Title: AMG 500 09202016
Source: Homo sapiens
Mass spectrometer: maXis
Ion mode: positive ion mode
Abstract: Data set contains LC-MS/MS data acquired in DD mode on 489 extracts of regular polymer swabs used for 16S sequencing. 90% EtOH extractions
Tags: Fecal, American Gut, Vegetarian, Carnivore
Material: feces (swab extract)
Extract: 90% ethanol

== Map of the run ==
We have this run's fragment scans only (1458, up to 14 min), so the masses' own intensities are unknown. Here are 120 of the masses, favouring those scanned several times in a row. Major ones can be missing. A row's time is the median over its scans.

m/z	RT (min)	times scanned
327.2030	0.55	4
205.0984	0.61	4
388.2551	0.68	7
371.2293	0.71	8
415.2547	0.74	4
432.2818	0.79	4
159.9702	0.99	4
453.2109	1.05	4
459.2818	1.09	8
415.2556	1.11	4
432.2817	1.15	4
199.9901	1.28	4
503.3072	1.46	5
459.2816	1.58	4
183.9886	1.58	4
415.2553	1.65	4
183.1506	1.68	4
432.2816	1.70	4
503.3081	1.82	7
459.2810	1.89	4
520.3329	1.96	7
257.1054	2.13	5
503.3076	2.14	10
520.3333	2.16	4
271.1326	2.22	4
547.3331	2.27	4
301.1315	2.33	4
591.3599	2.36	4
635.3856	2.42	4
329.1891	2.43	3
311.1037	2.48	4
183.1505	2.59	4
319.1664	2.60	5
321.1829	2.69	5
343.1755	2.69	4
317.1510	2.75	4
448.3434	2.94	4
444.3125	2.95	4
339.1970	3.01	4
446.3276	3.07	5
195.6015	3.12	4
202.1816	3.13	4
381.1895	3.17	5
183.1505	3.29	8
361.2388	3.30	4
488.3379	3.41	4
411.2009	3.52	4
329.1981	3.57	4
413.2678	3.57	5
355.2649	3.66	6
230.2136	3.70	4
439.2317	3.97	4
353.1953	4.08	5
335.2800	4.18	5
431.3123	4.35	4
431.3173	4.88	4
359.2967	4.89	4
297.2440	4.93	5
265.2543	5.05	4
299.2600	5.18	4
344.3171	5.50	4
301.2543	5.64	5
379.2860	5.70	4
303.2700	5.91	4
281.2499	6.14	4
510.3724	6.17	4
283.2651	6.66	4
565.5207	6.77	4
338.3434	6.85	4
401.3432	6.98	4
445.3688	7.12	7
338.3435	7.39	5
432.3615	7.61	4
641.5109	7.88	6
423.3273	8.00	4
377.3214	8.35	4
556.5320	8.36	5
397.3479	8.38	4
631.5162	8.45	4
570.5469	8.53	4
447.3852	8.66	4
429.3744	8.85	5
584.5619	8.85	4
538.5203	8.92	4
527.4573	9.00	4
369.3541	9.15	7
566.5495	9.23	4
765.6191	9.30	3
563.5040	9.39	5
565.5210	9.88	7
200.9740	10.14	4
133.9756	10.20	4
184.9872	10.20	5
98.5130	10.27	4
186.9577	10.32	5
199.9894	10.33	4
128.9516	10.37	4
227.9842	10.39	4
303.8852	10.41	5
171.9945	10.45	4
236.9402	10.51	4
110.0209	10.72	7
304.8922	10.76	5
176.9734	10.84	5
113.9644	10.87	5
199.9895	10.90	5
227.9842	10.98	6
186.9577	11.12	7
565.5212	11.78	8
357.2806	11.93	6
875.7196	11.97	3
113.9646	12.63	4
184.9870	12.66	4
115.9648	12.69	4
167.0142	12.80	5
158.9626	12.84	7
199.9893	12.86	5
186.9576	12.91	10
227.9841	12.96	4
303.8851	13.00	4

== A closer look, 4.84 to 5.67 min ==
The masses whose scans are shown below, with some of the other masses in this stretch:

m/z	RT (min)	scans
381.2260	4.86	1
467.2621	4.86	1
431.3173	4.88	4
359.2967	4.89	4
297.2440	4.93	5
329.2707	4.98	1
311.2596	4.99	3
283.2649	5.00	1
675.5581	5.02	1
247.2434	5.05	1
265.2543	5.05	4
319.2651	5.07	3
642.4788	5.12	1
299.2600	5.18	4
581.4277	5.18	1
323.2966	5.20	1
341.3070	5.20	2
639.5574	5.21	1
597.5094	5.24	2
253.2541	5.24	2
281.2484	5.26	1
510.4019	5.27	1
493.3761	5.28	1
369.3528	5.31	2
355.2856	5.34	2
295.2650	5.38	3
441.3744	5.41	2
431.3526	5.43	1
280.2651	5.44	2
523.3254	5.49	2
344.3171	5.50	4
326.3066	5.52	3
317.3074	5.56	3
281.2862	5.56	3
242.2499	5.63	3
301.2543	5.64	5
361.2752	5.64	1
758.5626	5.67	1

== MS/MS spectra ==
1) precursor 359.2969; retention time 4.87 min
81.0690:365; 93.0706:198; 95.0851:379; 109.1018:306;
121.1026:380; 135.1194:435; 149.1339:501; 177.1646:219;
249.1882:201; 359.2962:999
[M+H-H2O]+ of C24H40O3; best candidate, uncertain: Lithocholic acid, CC(CCC(=O)O)C1CCC2C3CCC4CC(O)CCC4(C)C3CCC12C. Likely class: Steroids and steroid derivatives.
Peak formulas, by exact mass: m/z 81.0690 C6H9+ | m/z 93.0706 C7H9+ | m/z 95.0851 C7H11+ | m/z 109.1018 C8H13+ | m/z 121.1026 C9H13+ | m/z 149.1339 C11H17+ | m/z 177.1646 C13H21+ (loss of C11H18O2) | m/z 249.1882 C16H25O2+ (loss of C8H14) | m/z 359.2962 C24H39O2+ (precursor)
Candidates for C24H40O3 [M+H-H2O]+, with the chance of each: Lithocholic acid, CC(CCC(=O)O)C1CCC2C3CCC4CC(O)CCC4(C)C3CCC12C: 0.59 | CC(CCC(=O)O)C1CCC2C3CCC4CCCC(O)C4(C)C3CCC12C: 0.04 | 7alpha-Hydroxy-5beta-cholan-24-oic Acid, CC(CCC(=O)O)C1CCC2C3C(O)CC4CCCCC4(C)C3CCC12C: 0.03 | other: 0.34

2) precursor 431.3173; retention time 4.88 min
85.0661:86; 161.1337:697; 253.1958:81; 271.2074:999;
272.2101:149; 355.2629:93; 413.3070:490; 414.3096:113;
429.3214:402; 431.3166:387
C27H43O4+; most likely C27H42O4 as [M+H]+. No structure assigned. Likely class: Steroids and steroid derivatives.
Peak formulas, by exact mass: m/z 85.0661 C5H9O+ | m/z 161.1337 C12H17+ | m/z 253.1958 C19H25+ (loss of C8H18O4) | m/z 271.2074 C19H27O+ (loss of C8H16O3) | m/z 355.2629 C24H35O2+ (loss of C3H8O2) | m/z 413.3070 C27H41O3+ (loss of H2O) | m/z 431.3166 C27H43O4+ (precursor)
Candidates for C27H42O4 [M+H]+, with the chance of each: CC1C2C(CC3C4CCC5CC(O)CCC5(C)C4C=CC32C)OC12CCC(C)(O)CO2: 0.07 | 1beta-Hydroxycrabbogenin, C=C1CCC2(OC1)OC1CC3C4CCC5CC(O)CC(O)C5(C)C4CCC3(C)C1C2C: 0.06 | other: 0.87

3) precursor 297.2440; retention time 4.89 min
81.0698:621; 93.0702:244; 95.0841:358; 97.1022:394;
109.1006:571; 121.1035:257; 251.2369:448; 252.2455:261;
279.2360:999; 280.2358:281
The ion is C18H33O3+.
Peak formulas, by exact mass: m/z 81.0698 C6H9+ | m/z 93.0702 C7H9+ | m/z 97.1022 C7H13+ | m/z 109.1006 C8H13+ (loss of C10H20O3) | m/z 251.2369 C17H31O+ (loss of CH2O2) | m/z 279.2360 C18H31O2+ (loss of H2O)

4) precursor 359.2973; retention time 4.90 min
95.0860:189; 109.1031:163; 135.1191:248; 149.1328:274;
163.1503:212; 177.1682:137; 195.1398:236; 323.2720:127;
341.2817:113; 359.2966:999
[M+H-H2O]+ of C24H40O3; best candidate, uncertain: Lithocholic acid, CC(CCC(=O)O)C1CCC2C3CCC4CC(O)CCC4(C)C3CCC12C.
Peak formulas, by exact mass: m/z 95.0860 C7H11+ | m/z 109.1031 C8H13+ | m/z 149.1328 C11H17+ | m/z 163.1503 C12H19+ (loss of C12H20O2) | m/z 195.1398 C12H19O2+ (loss of C12H20) | m/z 359.2966 C24H39O2+ (precursor)
Candidates for C24H40O3 [M+H-H2O]+, with the chance of each: Lithocholic acid, CC(CCC(=O)O)C1CCC2C3CCC4CC(O)CCC4(C)C3CCC12C: 0.52 | CC(CCC(=O)O)C1CCC2C3CCC4(O)CCCCC4(C)C3CCC12C: 0.04 | CC(CCC(=O)O)C1CCC2C3CCC4CCCC(O)C4(C)C3CCC12C: 0.04 | other: 0.40

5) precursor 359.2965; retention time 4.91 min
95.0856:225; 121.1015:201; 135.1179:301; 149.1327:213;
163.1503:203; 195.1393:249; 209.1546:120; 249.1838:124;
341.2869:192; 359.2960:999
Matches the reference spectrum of Lithocholic acid. Formula C24H40O3, ion [M+H-H2O]+, structure C1CC2CC(O)CCC2(C)C2CCC3(C)C(C(C)CCC(=O)O)CCC3C12.
Peak formulas, by exact mass: m/z 95.0856 C7H11+ | m/z 121.1015 C9H13+ | m/z 135.1179 C10H15+ | m/z 149.1327 C11H17+ | m/z 163.1503 C12H19+ (loss of C12H20O2) | m/z 195.1393 C12H19O2+ (loss of C12H20) | m/z 209.1546 C13H21O2+ (loss of C11H18) | m/z 341.2869 C24H37O+ (loss of H2O) | m/z 359.2960 C24H39O2+ (precursor)

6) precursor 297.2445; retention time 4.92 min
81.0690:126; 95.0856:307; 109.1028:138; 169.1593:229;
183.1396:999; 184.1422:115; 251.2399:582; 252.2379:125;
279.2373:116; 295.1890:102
The ion is C18H33O3+.
Peak formulas, by exact mass: m/z 81.0690 C6H9+ | m/z 95.0856 C7H11+ | m/z 109.1028 C8H13+ (loss of C10H20O3) | m/z 169.1593 C11H21O+ (loss of C7H12O2) | m/z 183.1396 C11H19O2+ (loss of C7H14O) | m/z 251.2399 C17H31O+ (loss of CH2O2)

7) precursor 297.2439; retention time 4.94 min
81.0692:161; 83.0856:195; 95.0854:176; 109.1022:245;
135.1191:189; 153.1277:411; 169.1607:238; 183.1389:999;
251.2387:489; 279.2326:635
The ion is C18H33O3+.
Peak formulas, by exact mass: m/z 81.0692 C6H9+ | m/z 83.0856 C6H11+ | m/z 95.0854 C7H11+ | m/z 109.1022 C8H13+ (loss of C10H20O3) | m/z 153.1277 C10H17O+ (loss of C8H16O2) | m/z 169.1607 C11H21O+ (loss of C7H12O2) | m/z 183.1389 C11H19O2+ (loss of C7H14O) | m/z 251.2387 C17H31O+ (loss of CH2O2) | m/z 279.2326 C18H31O2+ (loss of H2O)

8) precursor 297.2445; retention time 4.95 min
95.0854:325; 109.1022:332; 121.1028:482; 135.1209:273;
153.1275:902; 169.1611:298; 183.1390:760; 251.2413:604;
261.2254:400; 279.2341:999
The ion is C18H33O3+.
Peak formulas, by exact mass: m/z 95.0854 C7H11+ | m/z 109.1022 C8H13+ (loss of C10H20O3) | m/z 121.1028 C9H13+ (loss of C9H20O3) | m/z 153.1275 C10H17O+ (loss of C8H16O2) | m/z 169.1611 C11H21O+ (loss of C7H12O2) | m/z 183.1390 C11H19O2+ (loss of C7H14O) | m/z 279.2341 C18H31O2+ (loss of H2O)

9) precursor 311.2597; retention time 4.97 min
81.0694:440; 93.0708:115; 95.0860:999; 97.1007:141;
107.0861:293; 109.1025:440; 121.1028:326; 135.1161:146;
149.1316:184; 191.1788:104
The ion is C19H35O3+.
Peak formulas, by exact mass: m/z 81.0694 C6H9+ | m/z 93.0708 C7H9+ | m/z 95.0860 C7H11+ | m/z 97.1007 C7H13+ | m/z 107.0861 C8H11+ | m/z 109.1025 C8H13+ | m/z 121.1028 C9H13+ (loss of C10H22O3) | m/z 191.1788 C14H23+ (loss of C5H12O3)

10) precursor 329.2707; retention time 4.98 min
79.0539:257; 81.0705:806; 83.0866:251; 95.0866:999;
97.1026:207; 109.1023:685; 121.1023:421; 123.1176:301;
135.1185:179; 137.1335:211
[M+H]+ of C19H36O4; a weak lead is Avocadene 1-acetate, C=CCCCCCCCCCCCC(O)CC(O)COC(C)=O or something close to it.
Peak formulas, by exact mass: m/z 79.0539 C6H7+ | m/z 81.0705 C6H9+ | m/z 83.0866 C6H11+ | m/z 95.0866 C7H11+ | m/z 97.1026 C7H13+ | m/z 109.1023 C8H13+ | m/z 121.1023 C9H13+ | m/z 123.1176 C9H15+ | m/z 135.1185 C10H15+ | m/z 137.1335 C10H17+ (loss of C9H20O4)

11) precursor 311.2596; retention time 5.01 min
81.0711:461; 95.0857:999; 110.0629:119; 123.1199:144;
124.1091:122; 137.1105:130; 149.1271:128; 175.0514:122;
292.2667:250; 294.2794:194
Appears at about the same time as scan 10, and the two masses fit one molecule, C19H36O4, as [M+H]+ there and [M+H-H2O]+ here. So this ion is probably C19H35O3+.
Peak formulas, by exact mass: m/z 81.0711 C6H9+ | m/z 95.0857 C7H11+

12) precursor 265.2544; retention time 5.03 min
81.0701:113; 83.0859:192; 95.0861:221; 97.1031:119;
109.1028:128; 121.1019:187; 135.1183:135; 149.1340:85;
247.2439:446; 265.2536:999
The ion is C18H33O+. Likely class: Fatty Acyls.
Peak formulas, by exact mass: m/z 81.0701 C6H9+ (loss of C12H24O) | m/z 83.0859 C6H11+ (loss of C12H22O) | m/z 95.0861 C7H11+ (loss of C11H22O) | m/z 97.1031 C7H13+ (loss of C11H20O) | m/z 109.1028 C8H13+ (loss of C10H20O) | m/z 121.1019 C9H13+ (loss of C9H20O) | m/z 135.1183 C10H15+ (loss of C8H18O) | m/z 149.1340 C11H17+ (loss of C7H16O) | m/z 247.2439 C18H31+ (loss of H2O) | m/z 265.2536 C18H33O+ (precursor)

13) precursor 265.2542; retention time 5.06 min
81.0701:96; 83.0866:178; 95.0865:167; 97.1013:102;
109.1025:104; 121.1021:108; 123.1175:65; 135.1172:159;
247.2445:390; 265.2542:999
The ion is C18H33O+.
Peak formulas, by exact mass: m/z 81.0701 C6H9+ (loss of C12H24O) | m/z 83.0866 C6H11+ (loss of C12H22O) | m/z 95.0865 C7H11+ (loss of C11H22O) | m/z 97.1013 C7H13+ (loss of C11H20O) | m/z 109.1025 C8H13+ (loss of C10H20O) | m/z 121.1021 C9H13+ (loss of C9H20O) | m/z 123.1175 C9H15+ (loss of C9H18O) | m/z 135.1172 C10H15+ (loss of C8H18O) | m/z 247.2445 C18H31+ (loss of H2O) | m/z 265.2542 C18H33O+ (precursor)

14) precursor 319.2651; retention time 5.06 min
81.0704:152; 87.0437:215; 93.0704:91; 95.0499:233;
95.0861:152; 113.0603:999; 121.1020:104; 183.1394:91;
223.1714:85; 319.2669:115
The ion is C21H35O2+.
Peak formulas, by exact mass: m/z 81.0704 C6H9+ | m/z 87.0437 C4H7O2+ | m/z 93.0704 C7H9+ | m/z 95.0499 C6H7O+ | m/z 95.0861 C7H11+ | m/z 113.0603 C6H9O2+ | m/z 121.1020 C9H13+ (loss of C12H22O2) | m/z 183.1394 C11H19O2+ (loss of C10H16) | m/z 223.1714 C14H23O2+ (loss of C7H12) | m/z 319.2669 C21H35O2+ (precursor)

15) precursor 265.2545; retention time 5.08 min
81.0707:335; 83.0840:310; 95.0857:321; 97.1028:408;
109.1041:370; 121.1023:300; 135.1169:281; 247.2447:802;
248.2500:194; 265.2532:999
The ion is C18H33O+.
Peak formulas, by exact mass: m/z 81.0707 C6H9+ (loss of C12H24O) | m/z 95.0857 C7H11+ (loss of C11H22O) | m/z 97.1028 C7H13+ (loss of C11H20O) | m/z 121.1023 C9H13+ (loss of C9H20O) | m/z 135.1169 C10H15+ (loss of C8H18O) | m/z 247.2447 C18H31+ (loss of H2O) | m/z 265.2532 C18H33O+ (precursor)

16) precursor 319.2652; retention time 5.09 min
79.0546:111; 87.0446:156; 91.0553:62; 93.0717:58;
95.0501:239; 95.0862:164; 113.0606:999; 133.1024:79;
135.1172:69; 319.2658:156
The ion is C21H35O2+.
Peak formulas, by exact mass: m/z 79.0546 C6H7+ | m/z 87.0446 C4H7O2+ | m/z 91.0553 C7H7+ | m/z 93.0717 C7H9+ | m/z 95.0501 C6H7O+ | m/z 95.0862 C7H11+ | m/z 113.0606 C6H9O2+ | m/z 133.1024 C10H13+ (loss of C11H22O2) | m/z 135.1172 C10H15+ (loss of C11H20O2) | m/z 319.2658 C21H35O2+ (precursor)

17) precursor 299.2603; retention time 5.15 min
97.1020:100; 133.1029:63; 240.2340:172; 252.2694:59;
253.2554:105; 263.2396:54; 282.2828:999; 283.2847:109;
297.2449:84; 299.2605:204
The ion is C18H35O3+. Some main peaks are unassigned, so the spectrum may be mixed.

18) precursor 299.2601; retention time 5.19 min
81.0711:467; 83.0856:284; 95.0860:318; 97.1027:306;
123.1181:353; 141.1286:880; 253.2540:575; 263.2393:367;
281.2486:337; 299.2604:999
The ion is C18H35O3+.
Peak formulas, by exact mass: m/z 81.0711 C6H9+ | m/z 83.0856 C6H11+ | m/z 95.0860 C7H11+ | m/z 97.1027 C7H13+ | m/z 123.1181 C9H15+ (loss of C9H20O3) | m/z 141.1286 C9H17O+ (loss of C9H18O2) | m/z 253.2540 C17H33O+ (loss of CH2O2) | m/z 263.2393 C18H31O+ (loss of 2 H2O) | m/z 281.2486 C18H33O2+ (loss of H2O) | m/z 299.2604 C18H35O3+ (precursor)

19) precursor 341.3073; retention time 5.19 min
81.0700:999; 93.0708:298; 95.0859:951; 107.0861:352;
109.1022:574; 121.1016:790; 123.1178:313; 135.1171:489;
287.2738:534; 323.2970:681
C21H41O3+; most likely C21H40O3 as [M+H]+. No structure assigned.
Peak formulas, by exact mass: m/z 81.0700 C6H9+ | m/z 93.0708 C7H9+ | m/z 95.0859 C7H11+ | m/z 107.0861 C8H11+ | m/z 109.1022 C8H13+ | m/z 121.1016 C9H13+ | m/z 123.1178 C9H15+ | m/z 135.1171 C10H15+ | m/z 287.2738 C21H35+ (loss of 3 H2O) | m/z 323.2970 C21H39O2+ (loss of H2O)
Candidates for C21H40O3 [M+H]+, with the chance of each: henicosa-12,15-diene-1,2,4-triol, CCCCCC=CCC=CCCCCCCCC(O)CC(O)CO: 0.27 | henicosa-12,15-diene-1,2,3-triol, CCCCCC=CCC=CCCCCCCCCC(O)C(O)CO: 0.05 | other: 0.68

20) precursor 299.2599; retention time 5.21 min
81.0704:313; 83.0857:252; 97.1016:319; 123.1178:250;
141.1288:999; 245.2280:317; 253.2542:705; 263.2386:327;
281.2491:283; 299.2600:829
The ion is C18H35O3+.
Peak formulas, by exact mass: m/z 81.0704 C6H9+ | m/z 83.0857 C6H11+ | m/z 97.1016 C7H13+ | m/z 123.1178 C9H15+ (loss of C9H20O3) | m/z 141.1288 C9H17O+ (loss of C9H18O2) | m/z 245.2280 C18H29+ (loss of 3 H2O) | m/z 253.2542 C17H33O+ (loss of CH2O2) | m/z 263.2386 C18H31O+ (loss of 2 H2O) | m/z 281.2491 C18H33O2+ (loss of H2O) | m/z 299.2600 C18H35O3+ (precursor)

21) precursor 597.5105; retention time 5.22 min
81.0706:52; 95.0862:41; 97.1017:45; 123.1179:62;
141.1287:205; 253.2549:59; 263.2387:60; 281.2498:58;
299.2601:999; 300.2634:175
The ion is C36H69O6+. Likely class: Fatty Acyls.
Peak formulas, by exact mass: m/z 81.0706 C6H9+ | m/z 95.0862 C7H11+ | m/z 97.1017 C7H13+ | m/z 123.1179 C9H15+ | m/z 141.1287 C9H17O+ | m/z 253.2549 C17H33O+ | m/z 263.2387 C18H31O+ | m/z 281.2498 C18H33O2+ | m/z 299.2601 C18H35O3+

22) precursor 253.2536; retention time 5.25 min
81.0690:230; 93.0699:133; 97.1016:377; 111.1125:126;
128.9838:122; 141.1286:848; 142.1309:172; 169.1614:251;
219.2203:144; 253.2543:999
Ion formula probably C17H33O+.
Peak formulas, by exact mass: m/z 81.0690 C6H9+ (loss of C11H24O) | m/z 93.0699 C7H9+ | m/z 97.1016 C7H13+ (loss of C10H20O) | m/z 141.1286 C9H17O+ (loss of C8H16) | m/z 253.2543 C17H33O+ (precursor)

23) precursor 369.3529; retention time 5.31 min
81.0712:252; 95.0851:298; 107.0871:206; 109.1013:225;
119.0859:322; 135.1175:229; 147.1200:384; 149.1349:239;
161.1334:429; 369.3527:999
The ion is C27H45+.

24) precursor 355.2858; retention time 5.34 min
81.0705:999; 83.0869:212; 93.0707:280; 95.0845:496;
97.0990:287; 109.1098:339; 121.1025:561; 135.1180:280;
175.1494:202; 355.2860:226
The ion is C21H39O4+.

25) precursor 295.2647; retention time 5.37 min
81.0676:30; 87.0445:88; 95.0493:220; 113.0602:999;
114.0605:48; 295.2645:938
The ion is C19H35O2+.
Peak formulas, by exact mass: m/z 87.0445 C4H7O2+ | m/z 95.0493 C6H7O+ | m/z 113.0602 C6H9O2+ (loss of C13H26) | m/z 295.2645 C19H35O2+ (precursor)

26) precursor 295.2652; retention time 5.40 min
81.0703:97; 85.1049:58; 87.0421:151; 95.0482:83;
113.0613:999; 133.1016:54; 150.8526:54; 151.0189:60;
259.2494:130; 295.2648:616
The ion is C19H35O2+.
Peak formulas, by exact mass: m/z 81.0703 C6H9+ | m/z 95.0482 C6H7O+ | m/z 113.0613 C6H9O2+ (loss of C13H26) | m/z 133.1016 C10H13+ | m/z 295.2648 C19H35O2+ (precursor)
Candidates for C19H34O2 [M+H]+, with the chance of each: tridecyl (2E,4E)-hexa-2,4-dienoate, CC=CC=CC(=O)OCCCCCCCCCCCCC: 0.13 | other: 0.87

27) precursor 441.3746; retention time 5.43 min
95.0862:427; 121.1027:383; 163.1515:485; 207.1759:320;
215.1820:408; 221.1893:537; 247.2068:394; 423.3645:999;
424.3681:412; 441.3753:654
The ion is C30H49O2+.
Peak formulas, by exact mass: m/z 95.0862 C7H11+ | m/z 121.1027 C9H13+ | m/z 207.1759 C14H23O+ | m/z 215.1820 C16H23+ | m/z 221.1893 C15H25O+ | m/z 247.2068 C17H27O+ (loss of C13H22O) | m/z 423.3645 C30H47O+ (loss of H2O) | m/z 441.3753 C30H49O2+ (precursor)

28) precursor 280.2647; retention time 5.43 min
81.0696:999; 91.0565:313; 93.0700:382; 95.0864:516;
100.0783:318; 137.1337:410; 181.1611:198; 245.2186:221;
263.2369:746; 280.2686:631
Candidate ion formulas, none certain: C18H34NO+, score 0.74. If right, neutral C18H33NO, [M+H]+. If C18H34NO+: assigned product ions: 263.2369 C18H31O+, 181.1611 C12H21O+, 137.1337 C10H17+, 95.0864 C7H11+, 93.0700 C7H9+, 81.0696 C6H9+. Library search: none.

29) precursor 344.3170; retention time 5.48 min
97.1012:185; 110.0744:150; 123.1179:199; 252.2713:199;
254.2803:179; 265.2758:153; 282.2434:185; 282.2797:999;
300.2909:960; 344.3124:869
Candidate ion formulas, none certain: C20H42NO3+, score 0.57. If C20H42NO3+: fragment formulas: 300.2909 C18H38NO2+, 282.2797 C18H36NO+, 282.2434 C17H32NO2+, 252.2713 C17H34N+, 123.1179 C9H15+, 97.1012 C7H13+. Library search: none.

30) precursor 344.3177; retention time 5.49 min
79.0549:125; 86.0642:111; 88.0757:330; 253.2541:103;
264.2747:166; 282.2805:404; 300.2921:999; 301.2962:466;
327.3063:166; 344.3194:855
The ion is C20H42NO3+.
Peak formulas, by exact mass: m/z 79.0549 C6H7+ | m/z 88.0757 C4H10NO+ | m/z 253.2541 C17H33O+ (loss of C3H9NO2) | m/z 282.2805 C18H36NO+ (loss of C2H6O2) | m/z 300.2921 C18H38NO2+ (loss of C2H4O) | m/z 344.3194 C20H42NO3+ (precursor)
Candidates for C20H41NO3 [M+H]+, with the chance of each: 4-(hydroxymethyl)-2-methyl-6-tetradecyl-1,3-oxazinan-5-ol, CCCCCCCCCCCCCCC1OC(C)NC(CO)C1O: 0.10 | other: 0.90

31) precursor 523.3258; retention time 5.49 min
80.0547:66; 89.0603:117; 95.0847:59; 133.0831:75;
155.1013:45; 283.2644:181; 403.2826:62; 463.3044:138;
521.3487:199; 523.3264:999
Ion formula probably C27H48NaO8+. This scan alone may not settle the call.
Peak formulas, by exact mass: m/z 283.2644 C18H35O2+ | m/z 403.2826 C23H40NaO4+ (loss of C4H8O4) | m/z 463.3044 C25H44NaO6+ (loss of C2H4O2) | m/z 523.3264 C27H48NaO8+ (precursor)
Candidates for C27H48O8 [M+Na]+, with the chance of each: 2,3-diacetyloxypropyl 12-acetyloxyoctadecanoate, CCCCCCC(CCCCCCCCCCC(=O)OCC(COC(C)=O)OC(C)=O)OC(C)=O: 0.28 | CCCCCCCC(CCCCCCCCCC(=O)OCC(COC(C)=O)OC(C)=O)OC(C)=O: 0.03 | other: 0.69

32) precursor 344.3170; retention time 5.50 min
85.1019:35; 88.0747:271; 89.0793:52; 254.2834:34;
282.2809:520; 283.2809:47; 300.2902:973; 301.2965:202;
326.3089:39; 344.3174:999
C20H42NO3+; most likely C20H41NO3 as [M+H]+. No structure assigned.
Peak formulas, by exact mass: m/z 282.2809 C18H36NO+ (loss of C2H6O2) | m/z 300.2902 C18H38NO2+ (loss of C2H4O) | m/z 344.3174 C20H42NO3+ (precursor)
Candidates for C20H41NO3 [M+H]+, with the chance of each: 4-(hydroxymethyl)-2-methyl-6-tetradecyl-1,3-oxazinan-5-ol, CCCCCCCCCCCCCCC1OC(C)NC(CO)C1O: 0.10 | other: 0.90

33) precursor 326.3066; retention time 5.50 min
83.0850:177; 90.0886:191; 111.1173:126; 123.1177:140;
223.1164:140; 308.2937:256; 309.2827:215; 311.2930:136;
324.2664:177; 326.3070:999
The ion is C20H40NO2+.

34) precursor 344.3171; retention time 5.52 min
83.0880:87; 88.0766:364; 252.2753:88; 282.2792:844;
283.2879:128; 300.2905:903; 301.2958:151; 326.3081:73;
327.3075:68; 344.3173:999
C20H42NO3+; most likely C20H41NO3 as [M+H]+. No structure assigned.
Peak formulas, by exact mass: m/z 88.0766 C4H10NO+ | m/z 282.2792 C18H36NO+ (loss of C2H6O2) | m/z 300.2905 C18H38NO2+ (loss of C2H4O) | m/z 326.3081 C20H40NO2+ (loss of H2O) | m/z 344.3173 C20H42NO3+ (precursor)
Candidates for C20H41NO3 [M+H]+, with the chance of each: 4-(hydroxymethyl)-2-methyl-6-tetradecyl-1,3-oxazinan-5-ol, CCCCCCCCCCCCCCC1OC(C)NC(CO)C1O: 0.10 | other: 0.90

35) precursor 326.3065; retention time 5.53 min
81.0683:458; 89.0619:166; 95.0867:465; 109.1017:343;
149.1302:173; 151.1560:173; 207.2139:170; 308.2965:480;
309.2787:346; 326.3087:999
The ion is C20H40NO2+. Some main peaks are unassigned, so the spectrum may be mixed.

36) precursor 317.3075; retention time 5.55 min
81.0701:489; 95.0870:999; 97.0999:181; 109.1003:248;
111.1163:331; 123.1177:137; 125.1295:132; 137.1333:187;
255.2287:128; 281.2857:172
C19H41O3+; most likely C19H40O3 as [M+H]+. No structure assigned.
Peak formulas, by exact mass: m/z 81.0701 C6H9+ | m/z 95.0870 C7H11+ | m/z 111.1163 C8H15+ | m/z 123.1177 C9H15+ | m/z 137.1333 C10H17+ | m/z 281.2857 C19H37O+ (loss of 2 H2O)

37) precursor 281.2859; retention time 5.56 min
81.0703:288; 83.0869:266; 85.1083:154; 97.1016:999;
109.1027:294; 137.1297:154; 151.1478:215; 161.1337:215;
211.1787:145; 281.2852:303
Comes out with scan 36, and together they fit one molecule, C19H40O3, as [M+H]+ there and [M+H-2H2O]+ here. That would make the ion C19H37O+.
Peak formulas, by exact mass: m/z 81.0703 C6H9+ | m/z 83.0869 C6H11+ (loss of C13H26O) | m/z 97.1016 C7H13+ (loss of C12H24O) | m/z 109.1027 C8H13+ (loss of C11H24O) | m/z 151.1478 C11H19+ (loss of C8H18O) | m/z 281.2852 C19H37O+ (precursor)

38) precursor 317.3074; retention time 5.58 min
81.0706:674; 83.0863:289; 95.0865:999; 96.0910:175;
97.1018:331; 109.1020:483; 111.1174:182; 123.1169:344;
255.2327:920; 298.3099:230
C19H41O3+; most likely C19H40O3 as [M+H]+. No structure assigned.
Peak formulas, by exact mass: m/z 81.0706 C6H9+ | m/z 83.0863 C6H11+ | m/z 95.0865 C7H11+ | m/z 97.1018 C7H13+ | m/z 109.1020 C8H13+ | m/z 111.1174 C8H15+ | m/z 123.1169 C9H15+ | m/z 255.2327 C16H31O2+

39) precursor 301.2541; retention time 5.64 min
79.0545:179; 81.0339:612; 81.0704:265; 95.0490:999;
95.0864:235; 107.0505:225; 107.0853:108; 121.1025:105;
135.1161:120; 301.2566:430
The ion is C21H33O+.
Peak formulas, by exact mass: m/z 79.0545 C6H7+ | m/z 81.0339 C5H5O+ | m/z 81.0704 C6H9+ | m/z 95.0490 C6H7O+ | m/z 95.0864 C7H11+ | m/z 107.0505 C7H7O+ (loss of C14H26) | m/z 107.0853 C8H11+ (loss of C13H22O) | m/z 121.1025 C9H13+ (loss of C12H20O) | m/z 301.2566 C21H33O+ (precursor)

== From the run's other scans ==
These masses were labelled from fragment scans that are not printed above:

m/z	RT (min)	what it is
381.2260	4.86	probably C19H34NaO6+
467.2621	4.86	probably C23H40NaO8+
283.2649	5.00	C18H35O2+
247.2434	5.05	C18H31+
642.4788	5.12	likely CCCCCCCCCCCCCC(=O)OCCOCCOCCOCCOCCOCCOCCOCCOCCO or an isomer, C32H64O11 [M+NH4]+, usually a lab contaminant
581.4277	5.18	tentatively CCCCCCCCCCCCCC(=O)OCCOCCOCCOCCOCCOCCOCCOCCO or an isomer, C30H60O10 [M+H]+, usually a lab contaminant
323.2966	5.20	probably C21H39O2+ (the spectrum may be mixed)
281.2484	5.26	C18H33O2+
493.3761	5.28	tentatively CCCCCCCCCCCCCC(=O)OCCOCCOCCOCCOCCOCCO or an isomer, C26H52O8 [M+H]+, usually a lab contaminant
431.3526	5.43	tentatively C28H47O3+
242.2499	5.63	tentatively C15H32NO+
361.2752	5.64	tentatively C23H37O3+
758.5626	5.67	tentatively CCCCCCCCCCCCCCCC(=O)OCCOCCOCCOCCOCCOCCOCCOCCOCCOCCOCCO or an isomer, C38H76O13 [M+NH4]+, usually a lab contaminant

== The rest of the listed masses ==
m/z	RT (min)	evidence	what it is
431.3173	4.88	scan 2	probably C27H42O4 [M+H]+
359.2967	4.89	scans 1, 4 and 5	putatively Lithocholic acid, C24H40O3 [M+H-H2O]+
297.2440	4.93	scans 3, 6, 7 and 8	C18H33O3+
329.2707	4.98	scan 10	tentatively Avocadene 1-acetate or an isomer, C19H36O4 [M+H]+
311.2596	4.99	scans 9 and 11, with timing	probably [M+H-H2O]+ of the molecule that gives 329.2707 (tentatively Avocadene 1-acetate or an isomer)
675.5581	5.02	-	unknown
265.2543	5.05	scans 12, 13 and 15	C18H33O+
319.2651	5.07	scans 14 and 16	C21H35O2+
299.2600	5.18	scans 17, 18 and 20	probably C18H35O3+ (the spectrum may be mixed)
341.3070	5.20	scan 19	probably C21H40O3 [M+H]+
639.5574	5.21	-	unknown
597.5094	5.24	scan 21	C36H69O6+
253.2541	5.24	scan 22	tentatively C17H33O+
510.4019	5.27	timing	probably [M+NH4]+ of the molecule that gives 493.3761 (tentatively CCCCCCCCCCCCCC(=O)OCCOCCOCCOCCOCCOCCO or an isomer), usually a lab contaminant
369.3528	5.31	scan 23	probably C27H45+
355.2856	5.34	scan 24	probably C21H39O4+
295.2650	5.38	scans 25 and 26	C19H35O2+
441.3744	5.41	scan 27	C30H49O2+
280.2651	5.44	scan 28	unknown
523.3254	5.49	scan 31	tentatively C27H48NaO8+
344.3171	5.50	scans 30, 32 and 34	probably C20H41NO3 [M+H]+
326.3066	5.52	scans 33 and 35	probably C20H40NO2+
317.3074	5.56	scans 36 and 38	probably C19H40O3 [M+H]+
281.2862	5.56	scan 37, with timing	probably [M+H-2H2O]+ of the molecule that gives 317.3074 (C19H40O3)
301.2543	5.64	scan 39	C21H33O+

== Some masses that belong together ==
- At 4.98 min, 2 masses probably come from one molecule, tentatively Avocadene 1-acetate or an isomer (C19H36O4): 329.2707 [M+H]+ and 311.2596 [M+H-H2O]+.
- At 5.28 min, 2 masses probably come from one molecule, tentatively CCCCCCCCCCCCCC(=O)OCCOCCOCCOCCOCCOCCO or an isomer (C26H52O8), usually a lab contaminant: 493.3761 [M+H]+ and 510.4019 [M+NH4]+.
- At 5.56 min, 2 masses probably come from one molecule, C19H40O3: 317.3074 [M+H]+ and 281.2862 [M+H-2H2O]+.